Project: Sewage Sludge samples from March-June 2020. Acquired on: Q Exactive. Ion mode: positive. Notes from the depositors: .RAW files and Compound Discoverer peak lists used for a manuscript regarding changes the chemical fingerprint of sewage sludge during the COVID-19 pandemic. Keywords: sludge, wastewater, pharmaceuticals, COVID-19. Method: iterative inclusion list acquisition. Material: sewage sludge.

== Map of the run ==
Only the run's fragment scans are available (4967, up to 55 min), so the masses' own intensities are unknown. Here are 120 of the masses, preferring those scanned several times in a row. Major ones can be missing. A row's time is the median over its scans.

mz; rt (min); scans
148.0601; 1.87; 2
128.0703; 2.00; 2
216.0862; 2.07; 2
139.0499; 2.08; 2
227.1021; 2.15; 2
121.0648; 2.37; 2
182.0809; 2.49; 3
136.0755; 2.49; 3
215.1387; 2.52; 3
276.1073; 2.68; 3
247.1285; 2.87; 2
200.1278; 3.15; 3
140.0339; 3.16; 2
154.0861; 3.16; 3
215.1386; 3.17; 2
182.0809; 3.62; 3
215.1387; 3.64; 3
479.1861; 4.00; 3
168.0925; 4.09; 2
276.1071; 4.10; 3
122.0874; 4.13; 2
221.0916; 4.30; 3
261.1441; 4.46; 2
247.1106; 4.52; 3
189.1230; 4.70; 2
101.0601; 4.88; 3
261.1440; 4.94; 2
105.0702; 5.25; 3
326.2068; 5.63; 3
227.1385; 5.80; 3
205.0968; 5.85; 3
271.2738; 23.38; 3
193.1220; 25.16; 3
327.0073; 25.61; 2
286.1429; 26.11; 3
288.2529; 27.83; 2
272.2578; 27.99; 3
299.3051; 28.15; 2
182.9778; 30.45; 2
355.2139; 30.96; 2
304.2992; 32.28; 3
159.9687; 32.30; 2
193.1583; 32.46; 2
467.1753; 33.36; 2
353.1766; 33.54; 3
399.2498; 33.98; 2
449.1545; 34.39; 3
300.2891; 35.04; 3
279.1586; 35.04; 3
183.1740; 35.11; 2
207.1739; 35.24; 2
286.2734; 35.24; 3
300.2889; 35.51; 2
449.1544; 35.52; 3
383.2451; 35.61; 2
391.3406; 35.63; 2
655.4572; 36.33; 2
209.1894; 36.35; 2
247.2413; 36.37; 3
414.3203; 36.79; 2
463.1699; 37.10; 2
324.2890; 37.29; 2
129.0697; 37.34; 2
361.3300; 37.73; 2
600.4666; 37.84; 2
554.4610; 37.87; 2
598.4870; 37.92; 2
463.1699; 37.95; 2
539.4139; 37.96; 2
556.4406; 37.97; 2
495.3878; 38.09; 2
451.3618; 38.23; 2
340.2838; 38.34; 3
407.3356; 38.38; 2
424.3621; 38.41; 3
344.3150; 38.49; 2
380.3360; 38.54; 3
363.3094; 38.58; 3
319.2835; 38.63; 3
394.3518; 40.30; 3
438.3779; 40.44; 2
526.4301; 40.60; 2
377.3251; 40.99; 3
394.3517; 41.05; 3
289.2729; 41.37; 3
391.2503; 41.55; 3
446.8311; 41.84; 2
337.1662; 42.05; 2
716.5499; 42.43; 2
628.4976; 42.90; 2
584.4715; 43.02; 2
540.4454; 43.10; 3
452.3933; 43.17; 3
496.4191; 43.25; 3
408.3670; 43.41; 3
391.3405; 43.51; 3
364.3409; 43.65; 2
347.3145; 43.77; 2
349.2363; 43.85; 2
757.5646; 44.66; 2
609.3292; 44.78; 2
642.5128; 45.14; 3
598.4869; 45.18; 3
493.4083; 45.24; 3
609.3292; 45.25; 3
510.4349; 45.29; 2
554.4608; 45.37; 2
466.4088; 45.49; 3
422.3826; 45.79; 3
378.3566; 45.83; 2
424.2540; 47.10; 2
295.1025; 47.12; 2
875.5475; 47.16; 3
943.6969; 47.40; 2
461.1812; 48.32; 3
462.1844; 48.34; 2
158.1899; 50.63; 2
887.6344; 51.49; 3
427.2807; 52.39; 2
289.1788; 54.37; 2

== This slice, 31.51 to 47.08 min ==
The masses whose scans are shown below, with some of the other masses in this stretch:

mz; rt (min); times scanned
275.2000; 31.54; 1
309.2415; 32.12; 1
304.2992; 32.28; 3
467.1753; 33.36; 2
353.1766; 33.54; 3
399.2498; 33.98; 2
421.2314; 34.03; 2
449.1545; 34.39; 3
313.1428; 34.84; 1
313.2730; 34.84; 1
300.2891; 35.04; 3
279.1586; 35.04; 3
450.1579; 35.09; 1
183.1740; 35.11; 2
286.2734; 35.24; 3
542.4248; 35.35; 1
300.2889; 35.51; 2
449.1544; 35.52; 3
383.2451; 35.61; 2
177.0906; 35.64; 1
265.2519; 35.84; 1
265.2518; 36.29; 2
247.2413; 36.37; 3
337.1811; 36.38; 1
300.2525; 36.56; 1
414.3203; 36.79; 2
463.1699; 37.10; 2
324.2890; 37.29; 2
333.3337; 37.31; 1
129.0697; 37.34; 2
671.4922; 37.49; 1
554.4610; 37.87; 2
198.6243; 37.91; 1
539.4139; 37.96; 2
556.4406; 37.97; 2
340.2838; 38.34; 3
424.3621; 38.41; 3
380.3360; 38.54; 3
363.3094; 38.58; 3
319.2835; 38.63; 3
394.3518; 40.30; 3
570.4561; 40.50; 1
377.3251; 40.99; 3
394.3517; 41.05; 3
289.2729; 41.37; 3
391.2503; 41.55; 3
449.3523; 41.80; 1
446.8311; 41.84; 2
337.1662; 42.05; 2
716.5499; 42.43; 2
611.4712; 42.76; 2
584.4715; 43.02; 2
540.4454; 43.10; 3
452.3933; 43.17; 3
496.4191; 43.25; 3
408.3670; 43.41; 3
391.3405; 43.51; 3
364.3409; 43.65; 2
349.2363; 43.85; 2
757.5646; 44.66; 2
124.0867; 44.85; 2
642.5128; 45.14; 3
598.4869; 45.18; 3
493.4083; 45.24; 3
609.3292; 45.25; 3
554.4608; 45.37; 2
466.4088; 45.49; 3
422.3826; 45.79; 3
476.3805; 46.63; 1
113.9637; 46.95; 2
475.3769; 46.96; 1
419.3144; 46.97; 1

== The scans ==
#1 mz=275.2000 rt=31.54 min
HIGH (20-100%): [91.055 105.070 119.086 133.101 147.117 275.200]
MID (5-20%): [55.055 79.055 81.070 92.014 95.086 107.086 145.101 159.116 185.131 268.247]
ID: Composition C18H27O2+; not identified further. Confidence 1.00. Class: Fatty Acyls.
Peak assignments:
m/z 275.200 precursor
m/z 159.116 C12H15+
m/z 147.117 C11H15+
m/z 145.101 C11H13+
m/z 133.101 C10H13+
m/z 119.086 C9H11+
m/z 107.086 C8H11+
m/z 105.070 C8H9+
m/z 95.086 C7H11+
m/z 91.055 C7H7+
m/z 81.070 C6H9+
m/z 79.055 C6H7+
m/z 55.055 C4H7+

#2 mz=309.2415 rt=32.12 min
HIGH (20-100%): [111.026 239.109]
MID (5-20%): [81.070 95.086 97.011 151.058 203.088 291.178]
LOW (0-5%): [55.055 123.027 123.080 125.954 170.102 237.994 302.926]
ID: Composition C19H33O3+; not identified further. This scan alone may not settle the call. Much of the strong signal is not assigned to this ion.

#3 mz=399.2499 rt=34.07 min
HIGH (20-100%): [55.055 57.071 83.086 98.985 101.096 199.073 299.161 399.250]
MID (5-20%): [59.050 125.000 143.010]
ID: Best structure, with high confidence: Tri(butoxyethyl)phosphate, CCCCOCCOP(=O)(OCCOCCCC)OCCOCCCC (C18H39O7P, [M+H]+). Confidence 0.97. Class: Organic phosphoric acids and derivatives.
Chance of each structure for C18H39O7P [M+H]+:
Tri(butoxyethyl)phosphate, CCCCOCCOP(=O)(OCCOCCCC)OCCOCCCC: 0.97
something else: 0.03
Peak assignments:
m/z 399.250 precursor
m/z 199.073 C6H16O5P+
m/z 143.010 C2H8O5P+
m/z 125.000 C2H6O4P+
m/z 101.096 C6H13O+
m/z 98.985 H4O4P+
m/z 83.086 C6H11+
m/z 59.050 C3H7O+
m/z 57.071 C4H9+
m/z 55.055 C4H7+

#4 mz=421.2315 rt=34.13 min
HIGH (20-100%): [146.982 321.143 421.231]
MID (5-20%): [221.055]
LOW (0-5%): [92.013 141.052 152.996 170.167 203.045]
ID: Comes out with scan 3, and together they fit one molecule, C18H39O7P, as [M+H]+ there and [M+Na]+ here. The ion is then C18H39NaO7P+.
Chance of each structure for C18H39O7P [M+Na]+:
Tri(butoxyethyl)phosphate, CCCCOCCOP(=O)(OCCOCCCC)OCCOCCCC: 0.17
something else: 0.83
Peak assignments:
m/z 421.231 precursor
m/z 221.055 C6H15NaO5P+
m/z 203.045 C6H13NaO4P+
m/z 146.982 C2H5NaO4P+
m/z 141.052 C5H10NaO3+

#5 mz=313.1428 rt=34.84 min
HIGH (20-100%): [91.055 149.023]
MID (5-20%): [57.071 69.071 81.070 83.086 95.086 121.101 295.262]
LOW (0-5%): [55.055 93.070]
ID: Ion C19H21O4+, likely [M+H]+ of C19H20O4; structure open. Confidence 0.95. Class: Benzene and substituted derivatives.
Chance of each structure for C19H20O4 [M+H]+:
Benzyl butyl phthalate, CCCCOC(=O)c1ccccc1C(=O)OCc1ccccc1: 0.12
something else: 0.88
Peak assignments:
m/z 149.023 C8H5O3+
m/z 121.101 C9H13+
m/z 95.086 C7H11+
m/z 93.070 C7H9+
m/z 91.055 C7H7+
m/z 83.086 C6H11+
m/z 81.070 C6H9+
m/z 69.071 C5H9+
m/z 57.071 C4H9+
m/z 55.055 C4H7+

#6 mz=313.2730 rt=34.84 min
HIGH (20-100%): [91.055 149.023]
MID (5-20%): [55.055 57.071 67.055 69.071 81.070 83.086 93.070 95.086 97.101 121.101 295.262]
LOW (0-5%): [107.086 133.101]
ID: Composition C19H37O3+; not identified further. Confidence 1.00.
Peak assignments:
m/z 133.101 C10H13+
m/z 121.101 C9H13+
m/z 107.086 C8H11+
m/z 97.101 C7H13+
m/z 95.086 C7H11+
m/z 93.070 C7H9+
m/z 91.055 C7H7+
m/z 83.086 C6H11+
m/z 81.070 C6H9+
m/z 69.071 C5H9+
m/z 67.055 C5H7+
m/z 57.071 C4H9+
m/z 55.055 C4H7+

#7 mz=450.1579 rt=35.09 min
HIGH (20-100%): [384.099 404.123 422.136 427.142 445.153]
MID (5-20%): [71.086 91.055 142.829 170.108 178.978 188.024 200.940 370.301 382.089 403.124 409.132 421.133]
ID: Small ions: 91.055 C7H7+, 71.086 C5H11+.

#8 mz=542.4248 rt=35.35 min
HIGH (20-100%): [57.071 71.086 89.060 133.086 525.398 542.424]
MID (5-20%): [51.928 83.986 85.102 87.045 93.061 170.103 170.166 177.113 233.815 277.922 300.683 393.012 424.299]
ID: Ion C27H60NO9+, likely [M+NH4]+ of C27H56O9; structure open. Confidence 0.96. Class: Organooxygen compounds.
Chance of each structure for C27H56O9 [M+NH4]+:
CCCCCCCCCCCOCCOCCOCCOCCOCCOCCOCCOCCO: 0.56
something else: 0.44
Peak assignments:
m/z 542.424 precursor
m/z 177.113 C8H17O4+
m/z 133.086 C6H13O3+
m/z 89.060 C4H9O2+
m/z 87.045 C4H7O2+
m/z 85.102 C6H13+
m/z 71.086 C5H11+
m/z 57.071 C4H9+

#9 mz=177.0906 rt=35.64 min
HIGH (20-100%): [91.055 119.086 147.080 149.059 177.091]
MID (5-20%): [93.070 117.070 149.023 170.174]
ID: Composition C11H13O2+; not identified further. Confidence 1.00. Class: Benzodioxoles. Possibly formed in the source.
Peak assignments:
m/z 177.091 precursor
m/z 149.059 C9H9O2+
m/z 147.080 C10H11O+
m/z 119.086 C9H11+
m/z 117.070 C9H9+
m/z 93.070 C7H9+
m/z 91.055 C7H7+

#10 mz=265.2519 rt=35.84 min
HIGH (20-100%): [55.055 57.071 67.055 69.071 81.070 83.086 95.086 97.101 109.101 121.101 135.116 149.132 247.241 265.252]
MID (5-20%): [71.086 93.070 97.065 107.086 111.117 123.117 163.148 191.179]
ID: Composition C18H33O+; not identified further. Confidence 1.00. Class: Fatty Acyls.
Peak assignments:
m/z 265.252 precursor
m/z 191.179 C14H23+
m/z 163.148 C12H19+
m/z 149.132 C11H17+
m/z 135.116 C10H15+
m/z 123.117 C9H15+
m/z 121.101 C9H13+
m/z 111.117 C8H15+
m/z 109.101 C8H13+
m/z 107.086 C8H11+
m/z 97.101 C7H13+
m/z 97.065 C6H9O+
m/z 95.086 C7H11+
m/z 93.070 C7H9+
m/z 83.086 C6H11+
m/z 81.070 C6H9+
m/z 71.086 C5H11+
m/z 69.071 C5H9+
m/z 67.055 C5H7+
m/z 57.071 C4H9+
m/z 55.055 C4H7+

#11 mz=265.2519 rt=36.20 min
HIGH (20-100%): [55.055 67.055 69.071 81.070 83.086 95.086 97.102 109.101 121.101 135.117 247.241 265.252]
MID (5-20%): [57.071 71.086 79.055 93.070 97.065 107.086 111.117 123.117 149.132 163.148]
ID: Composition C18H33O+; not identified further. Confidence 1.00. Class: Fatty Acyls.
Peak assignments:
m/z 265.252 precursor
m/z 163.148 C12H19+
m/z 149.132 C11H17+
m/z 135.117 C10H15+
m/z 123.117 C9H15+
m/z 121.101 C9H13+
m/z 111.117 C8H15+
m/z 109.101 C8H13+
m/z 107.086 C8H11+
m/z 97.102 C7H13+
m/z 97.065 C6H9O+
m/z 95.086 C7H11+
m/z 93.070 C7H9+
m/z 83.086 C6H11+
m/z 81.070 C6H9+
m/z 79.055 C6H7+
m/z 71.086 C5H11+
m/z 69.071 C5H9+
m/z 67.055 C5H7+
m/z 57.071 C4H9+
m/z 55.055 C4H7+

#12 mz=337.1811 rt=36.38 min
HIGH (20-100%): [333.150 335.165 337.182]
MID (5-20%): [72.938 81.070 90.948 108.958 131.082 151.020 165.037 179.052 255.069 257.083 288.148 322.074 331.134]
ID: Probably not a sample metabolite as such: iron adduct ion, FeC18H33O2+. Confidence 0.58.

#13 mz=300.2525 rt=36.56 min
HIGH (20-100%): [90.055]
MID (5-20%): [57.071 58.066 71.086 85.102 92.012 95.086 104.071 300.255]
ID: Ion C17H34NO3+, likely [M+H]+ of C17H33NO3; structure open. Confidence 0.98. Class: Carboxylic acids and derivatives.
Peak assignments:
m/z 300.255 precursor
m/z 104.071 C4H10NO2+
m/z 95.086 C7H11+
m/z 90.055 C3H8NO2+
m/z 85.102 C6H13+
m/z 71.086 C5H11+
m/z 58.066 C3H8N+
m/z 57.071 C4H9+

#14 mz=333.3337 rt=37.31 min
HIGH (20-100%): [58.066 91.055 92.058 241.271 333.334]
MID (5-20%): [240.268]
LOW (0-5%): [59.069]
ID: Tentatively dodecyl-[(4-ethylphenyl)methyl]-dimethylazanium, CCCCCCCCCCCC[N+](C)(C)Cc1ccc(CC)cc1 or a related isomer (C23H42N, [M]+). Confidence 0.67. Class: Benzene and substituted derivatives. The selected precursor is its M+1 isotope peak.

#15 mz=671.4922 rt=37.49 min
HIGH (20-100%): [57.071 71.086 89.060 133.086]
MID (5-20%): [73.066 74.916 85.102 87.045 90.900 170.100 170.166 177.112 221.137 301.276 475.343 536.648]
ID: Tentatively CCCCCCCCCCCCOCCOCCOCCOCCOCCOCCOCCOCCOCCOCCOCCO or a related isomer (C34H70O12, [M+H]+). Confidence 0.51. Class: Organooxygen compounds.
Peak assignments:
m/z 177.112 C8H17O4+
m/z 133.086 C6H13O3+
m/z 89.060 C4H9O2+
m/z 87.045 C4H7O2+
m/z 85.102 C6H13+
m/z 73.066 C4H9O+
m/z 71.086 C5H11+
m/z 57.071 C4H9+

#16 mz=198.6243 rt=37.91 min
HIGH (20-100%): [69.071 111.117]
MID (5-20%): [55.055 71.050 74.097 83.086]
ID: No confident match or formula.

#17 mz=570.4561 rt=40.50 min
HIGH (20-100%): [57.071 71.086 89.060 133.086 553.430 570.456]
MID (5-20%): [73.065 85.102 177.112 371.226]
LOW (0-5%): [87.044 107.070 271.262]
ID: Tentatively CCCCCCCCCCCCCOCCOCCOCCOCCOCCOCCOCCOCCO or a related isomer (C29H60O9, [M+NH4]+). Confidence 0.52. Class: Organooxygen compounds.
Peak assignments:
m/z 570.456 precursor
m/z 177.112 C8H17O4+
m/z 133.086 C6H13O3+
m/z 107.070 C4H11O3+
m/z 89.060 C4H9O2+
m/z 87.044 C4H7O2+
m/z 85.102 C6H13+
m/z 73.065 C4H9O+
m/z 71.086 C5H11+
m/z 57.071 C4H9+

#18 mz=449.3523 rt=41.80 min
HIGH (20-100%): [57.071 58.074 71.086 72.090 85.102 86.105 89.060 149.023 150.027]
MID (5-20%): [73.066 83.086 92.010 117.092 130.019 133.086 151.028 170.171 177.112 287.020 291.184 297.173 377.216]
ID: Small ions: 149.023 C8H5O3+, 133.086 C6H13O3+, 117.092 C6H13O2+, 89.060 C4H9O2+, 85.102 C6H13+.

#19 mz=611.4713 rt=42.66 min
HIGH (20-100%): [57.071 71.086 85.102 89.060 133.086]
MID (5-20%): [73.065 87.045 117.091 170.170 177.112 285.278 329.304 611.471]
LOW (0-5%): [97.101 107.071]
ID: Tentatively CCCCCCCCCCCCCCOCCOCCOCCOCCOCCOCCOCCOCCOCCO or a related isomer (C32H66O10, [M+H]+). Confidence 0.55. Class: Organooxygen compounds.
Peak assignments:
m/z 611.471 precursor
m/z 177.112 C8H17O4+
m/z 133.086 C6H13O3+
m/z 117.091 C6H13O2+
m/z 107.071 C4H11O3+
m/z 97.101 C7H13+
m/z 89.060 C4H9O2+
m/z 87.045 C4H7O2+
m/z 85.102 C6H13+
m/z 73.065 C4H9O+
m/z 71.086 C5H11+
m/z 57.071 C4H9+

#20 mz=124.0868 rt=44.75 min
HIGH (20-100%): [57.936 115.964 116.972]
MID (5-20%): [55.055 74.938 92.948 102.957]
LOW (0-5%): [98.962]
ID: Likely inorganic or metal-containing ion. Confidence 0.80.

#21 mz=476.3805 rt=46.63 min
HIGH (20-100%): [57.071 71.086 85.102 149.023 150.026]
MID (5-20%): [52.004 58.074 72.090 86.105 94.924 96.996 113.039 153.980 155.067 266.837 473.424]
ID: Tentatively CC(C)CCCCCCCCCCOC(=O)c1ccccc1C(=O)OCCCCCCC(C)C or a related isomer (C30H50O4, [M+H]+). Confidence 0.51. Class: Benzene and substituted derivatives. The selected precursor is its M+1 isotope peak.

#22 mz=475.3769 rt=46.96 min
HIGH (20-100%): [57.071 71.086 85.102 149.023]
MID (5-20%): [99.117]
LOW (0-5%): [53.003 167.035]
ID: Ion C30H51O4+, likely [M+H]+ of C30H50O4; structure open. Confidence 0.88. Class: Benzene and substituted derivatives.
Chance of each structure for C30H50O4 [M+H]+:
bis(9-methyldecyl) benzene-1,2-dicarboxylate, CC(C)CCCCCCCCOC(=O)c1ccccc1C(=O)OCCCCCCCCC(C)C: 0.15
Diundecyl phthalate, CCCCCCCCCCCOC(=O)c1ccccc1C(=O)OCCCCCCCCCCC: 0.07
bis(3,7,7-trimethyloctyl) benzene-1,2-dicarboxylate, CC(CCCC(C)(C)C)CCOC(=O)c1ccccc1C(=O)OCCC(C)CCCC(C)(C)C: 0.05
something else: 0.73
Peak assignments:
m/z 149.023 C8H5O3+
m/z 99.117 C7H15+
m/z 85.102 C6H13+
m/z 71.086 C5H11+
m/z 57.071 C4H9+
m/z 53.003 C3HO+

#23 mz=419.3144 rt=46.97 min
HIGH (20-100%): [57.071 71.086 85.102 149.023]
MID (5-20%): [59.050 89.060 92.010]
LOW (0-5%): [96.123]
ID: Small ions: 149.023 C8H5O3+, 89.060 C4H9O2+, 85.102 C6H13+.

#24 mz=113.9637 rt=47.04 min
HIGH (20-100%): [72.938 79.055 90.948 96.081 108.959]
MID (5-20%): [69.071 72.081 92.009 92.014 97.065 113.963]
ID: Probably not a sample metabolite as such: iron adduct ion, FeC2H4NO+. Confidence 0.97.

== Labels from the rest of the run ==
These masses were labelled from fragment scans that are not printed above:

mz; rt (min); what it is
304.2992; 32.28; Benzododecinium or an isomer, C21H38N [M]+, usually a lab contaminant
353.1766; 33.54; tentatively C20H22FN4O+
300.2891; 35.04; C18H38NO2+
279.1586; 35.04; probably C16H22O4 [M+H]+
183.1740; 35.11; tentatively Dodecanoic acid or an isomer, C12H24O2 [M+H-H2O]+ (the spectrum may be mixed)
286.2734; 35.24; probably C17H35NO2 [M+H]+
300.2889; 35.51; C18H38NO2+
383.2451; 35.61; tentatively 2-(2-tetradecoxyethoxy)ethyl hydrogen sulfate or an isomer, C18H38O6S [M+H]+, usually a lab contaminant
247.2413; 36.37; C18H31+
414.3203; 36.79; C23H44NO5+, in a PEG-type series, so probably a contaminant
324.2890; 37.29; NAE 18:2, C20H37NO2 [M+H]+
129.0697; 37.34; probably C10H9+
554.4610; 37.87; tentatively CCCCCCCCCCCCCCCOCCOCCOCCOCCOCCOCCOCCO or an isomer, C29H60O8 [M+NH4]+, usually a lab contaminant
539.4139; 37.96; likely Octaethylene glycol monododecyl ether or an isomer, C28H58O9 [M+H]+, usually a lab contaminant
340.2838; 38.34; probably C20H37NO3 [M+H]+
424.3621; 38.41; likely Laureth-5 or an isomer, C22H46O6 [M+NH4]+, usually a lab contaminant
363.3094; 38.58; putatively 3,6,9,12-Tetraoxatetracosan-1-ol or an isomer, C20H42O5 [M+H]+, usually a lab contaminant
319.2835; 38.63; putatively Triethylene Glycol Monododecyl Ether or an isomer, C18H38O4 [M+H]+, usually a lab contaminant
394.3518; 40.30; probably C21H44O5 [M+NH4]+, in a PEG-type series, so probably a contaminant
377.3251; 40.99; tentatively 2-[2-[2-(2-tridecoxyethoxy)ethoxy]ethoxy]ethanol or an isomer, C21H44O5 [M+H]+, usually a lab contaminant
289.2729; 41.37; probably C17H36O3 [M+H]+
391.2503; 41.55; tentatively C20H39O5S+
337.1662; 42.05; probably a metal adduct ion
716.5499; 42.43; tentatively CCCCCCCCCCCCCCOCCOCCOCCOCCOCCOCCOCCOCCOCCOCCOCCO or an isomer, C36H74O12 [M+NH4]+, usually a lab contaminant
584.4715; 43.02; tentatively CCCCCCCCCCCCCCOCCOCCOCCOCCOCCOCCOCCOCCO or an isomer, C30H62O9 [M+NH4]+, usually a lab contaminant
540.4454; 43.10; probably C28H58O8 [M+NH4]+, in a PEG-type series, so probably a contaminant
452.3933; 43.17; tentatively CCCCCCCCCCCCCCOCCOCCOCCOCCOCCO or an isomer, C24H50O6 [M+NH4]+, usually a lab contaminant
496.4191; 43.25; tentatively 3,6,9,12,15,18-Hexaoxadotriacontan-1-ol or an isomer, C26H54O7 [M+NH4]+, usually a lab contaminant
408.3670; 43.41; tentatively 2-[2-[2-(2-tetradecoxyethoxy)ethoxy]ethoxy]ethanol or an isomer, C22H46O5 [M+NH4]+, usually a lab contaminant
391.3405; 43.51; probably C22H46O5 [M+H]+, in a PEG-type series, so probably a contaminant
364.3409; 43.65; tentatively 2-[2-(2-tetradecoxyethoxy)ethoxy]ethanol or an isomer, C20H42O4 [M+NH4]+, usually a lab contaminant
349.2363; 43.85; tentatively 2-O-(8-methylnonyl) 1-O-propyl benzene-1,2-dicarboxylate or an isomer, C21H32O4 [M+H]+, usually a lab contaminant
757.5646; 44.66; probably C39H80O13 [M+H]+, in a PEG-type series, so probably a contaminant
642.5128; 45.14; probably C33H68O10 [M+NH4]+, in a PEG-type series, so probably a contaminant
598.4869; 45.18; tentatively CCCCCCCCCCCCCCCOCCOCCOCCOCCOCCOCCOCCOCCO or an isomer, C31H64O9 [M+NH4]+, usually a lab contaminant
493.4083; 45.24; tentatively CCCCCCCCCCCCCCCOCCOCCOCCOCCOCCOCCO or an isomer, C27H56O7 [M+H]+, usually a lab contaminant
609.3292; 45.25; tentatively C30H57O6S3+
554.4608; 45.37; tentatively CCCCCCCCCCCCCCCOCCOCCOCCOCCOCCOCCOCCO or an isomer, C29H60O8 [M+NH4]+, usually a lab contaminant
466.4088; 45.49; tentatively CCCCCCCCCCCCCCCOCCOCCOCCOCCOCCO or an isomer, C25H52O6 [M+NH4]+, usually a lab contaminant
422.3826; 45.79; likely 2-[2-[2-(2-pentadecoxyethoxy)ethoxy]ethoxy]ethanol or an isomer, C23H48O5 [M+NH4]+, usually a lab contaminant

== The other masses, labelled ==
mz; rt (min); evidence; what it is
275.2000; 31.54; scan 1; C18H27O2+
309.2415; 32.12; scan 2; probably C19H33O3+ (the spectrum may be mixed)
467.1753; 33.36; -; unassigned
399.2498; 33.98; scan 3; Tri(butoxyethyl)phosphate, C18H39O7P [M+H]+, usually a lab contaminant
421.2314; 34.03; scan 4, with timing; probably [M+Na]+ of the molecule that gives 399.2498 (Tri(butoxyethyl)phosphate), usually a lab contaminant
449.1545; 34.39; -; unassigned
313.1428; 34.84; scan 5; probably C19H20O4 [M+H]+
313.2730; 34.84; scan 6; C19H37O3+
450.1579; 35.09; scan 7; unassigned
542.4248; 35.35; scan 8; probably C27H56O9 [M+NH4]+
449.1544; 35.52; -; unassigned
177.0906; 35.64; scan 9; C11H13O2+
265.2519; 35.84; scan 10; C18H33O+
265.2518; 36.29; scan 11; C18H33O+
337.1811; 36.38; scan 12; probably an iron adduct ion
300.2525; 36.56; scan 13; probably C17H33NO3 [M+H]+
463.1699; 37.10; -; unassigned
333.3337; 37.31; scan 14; perhaps an isotope peak of C23H42N+
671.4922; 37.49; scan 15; tentatively CCCCCCCCCCCCOCCOCCOCCOCCOCCOCCOCCOCCOCCOCCOCCO or an isomer, C34H70O12 [M+H]+, usually a lab contaminant
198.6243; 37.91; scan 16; unassigned
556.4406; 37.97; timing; probably [M+NH4]+ of the molecule that gives 539.4139 (likely Octaethylene glycol monododecyl ether or an isomer), usually a lab contaminant
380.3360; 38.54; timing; probably [M+NH4]+ of the molecule that gives 363.3094 (putatively 3,6,9,12-Tetraoxatetracosan-1-ol or an isomer), usually a lab contaminant
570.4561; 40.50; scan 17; tentatively CCCCCCCCCCCCCOCCOCCOCCOCCOCCOCCOCCOCCO or an isomer, C29H60O9 [M+NH4]+, usually a lab contaminant
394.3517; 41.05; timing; probably [M+NH4]+ of the molecule that gives 377.3251 (C21H44O5), usually a lab contaminant
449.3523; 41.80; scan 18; unassigned
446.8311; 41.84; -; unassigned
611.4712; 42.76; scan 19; tentatively CCCCCCCCCCCCCCOCCOCCOCCOCCOCCOCCOCCOCCOCCO or an isomer, C32H66O10 [M+H]+, usually a lab contaminant
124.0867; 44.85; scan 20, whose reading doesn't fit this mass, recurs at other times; unassigned (perhaps background, or a peak's tail)
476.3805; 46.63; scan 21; perhaps an isotope peak of C30H51O4+
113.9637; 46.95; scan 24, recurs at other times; probably an iron adduct ion (perhaps background, or a peak's tail)
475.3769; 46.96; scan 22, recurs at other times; probably C30H50O4 [M+H]+ (perhaps background, or a peak's tail)
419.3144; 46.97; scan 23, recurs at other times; unassigned (perhaps background, or a peak's tail)

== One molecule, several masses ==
- At 33.98 min, 2 masses probably come from one molecule, Tri(butoxyethyl)phosphate (C18H39O7P), usually a lab contaminant: 399.2498 [M+H]+ and 421.2314 [M+Na]+.
- At 37.96 min, 2 masses probably come from one molecule, likely Octaethylene glycol monododecyl ether or an isomer (C28H58O9), usually a lab contaminant: 539.4139 [M+H]+ and 556.4406 [M+NH4]+.
- At 38.58 min, 2 masses probably come from one molecule, putatively 3,6,9,12-Tetraoxatetracosan-1-ol or an isomer (C20H42O5), usually a lab contaminant: 363.3094 [M+H]+ and 380.3360 [M+NH4]+.
- At 40.99 min, 2 masses probably come from one molecule, tentatively 2-[2-[2-(2-tridecoxyethoxy)ethoxy]ethoxy]ethanol or an isomer (C21H44O5), usually a lab contaminant: 377.3251 [M+H]+ and 394.3517 [M+NH4]+.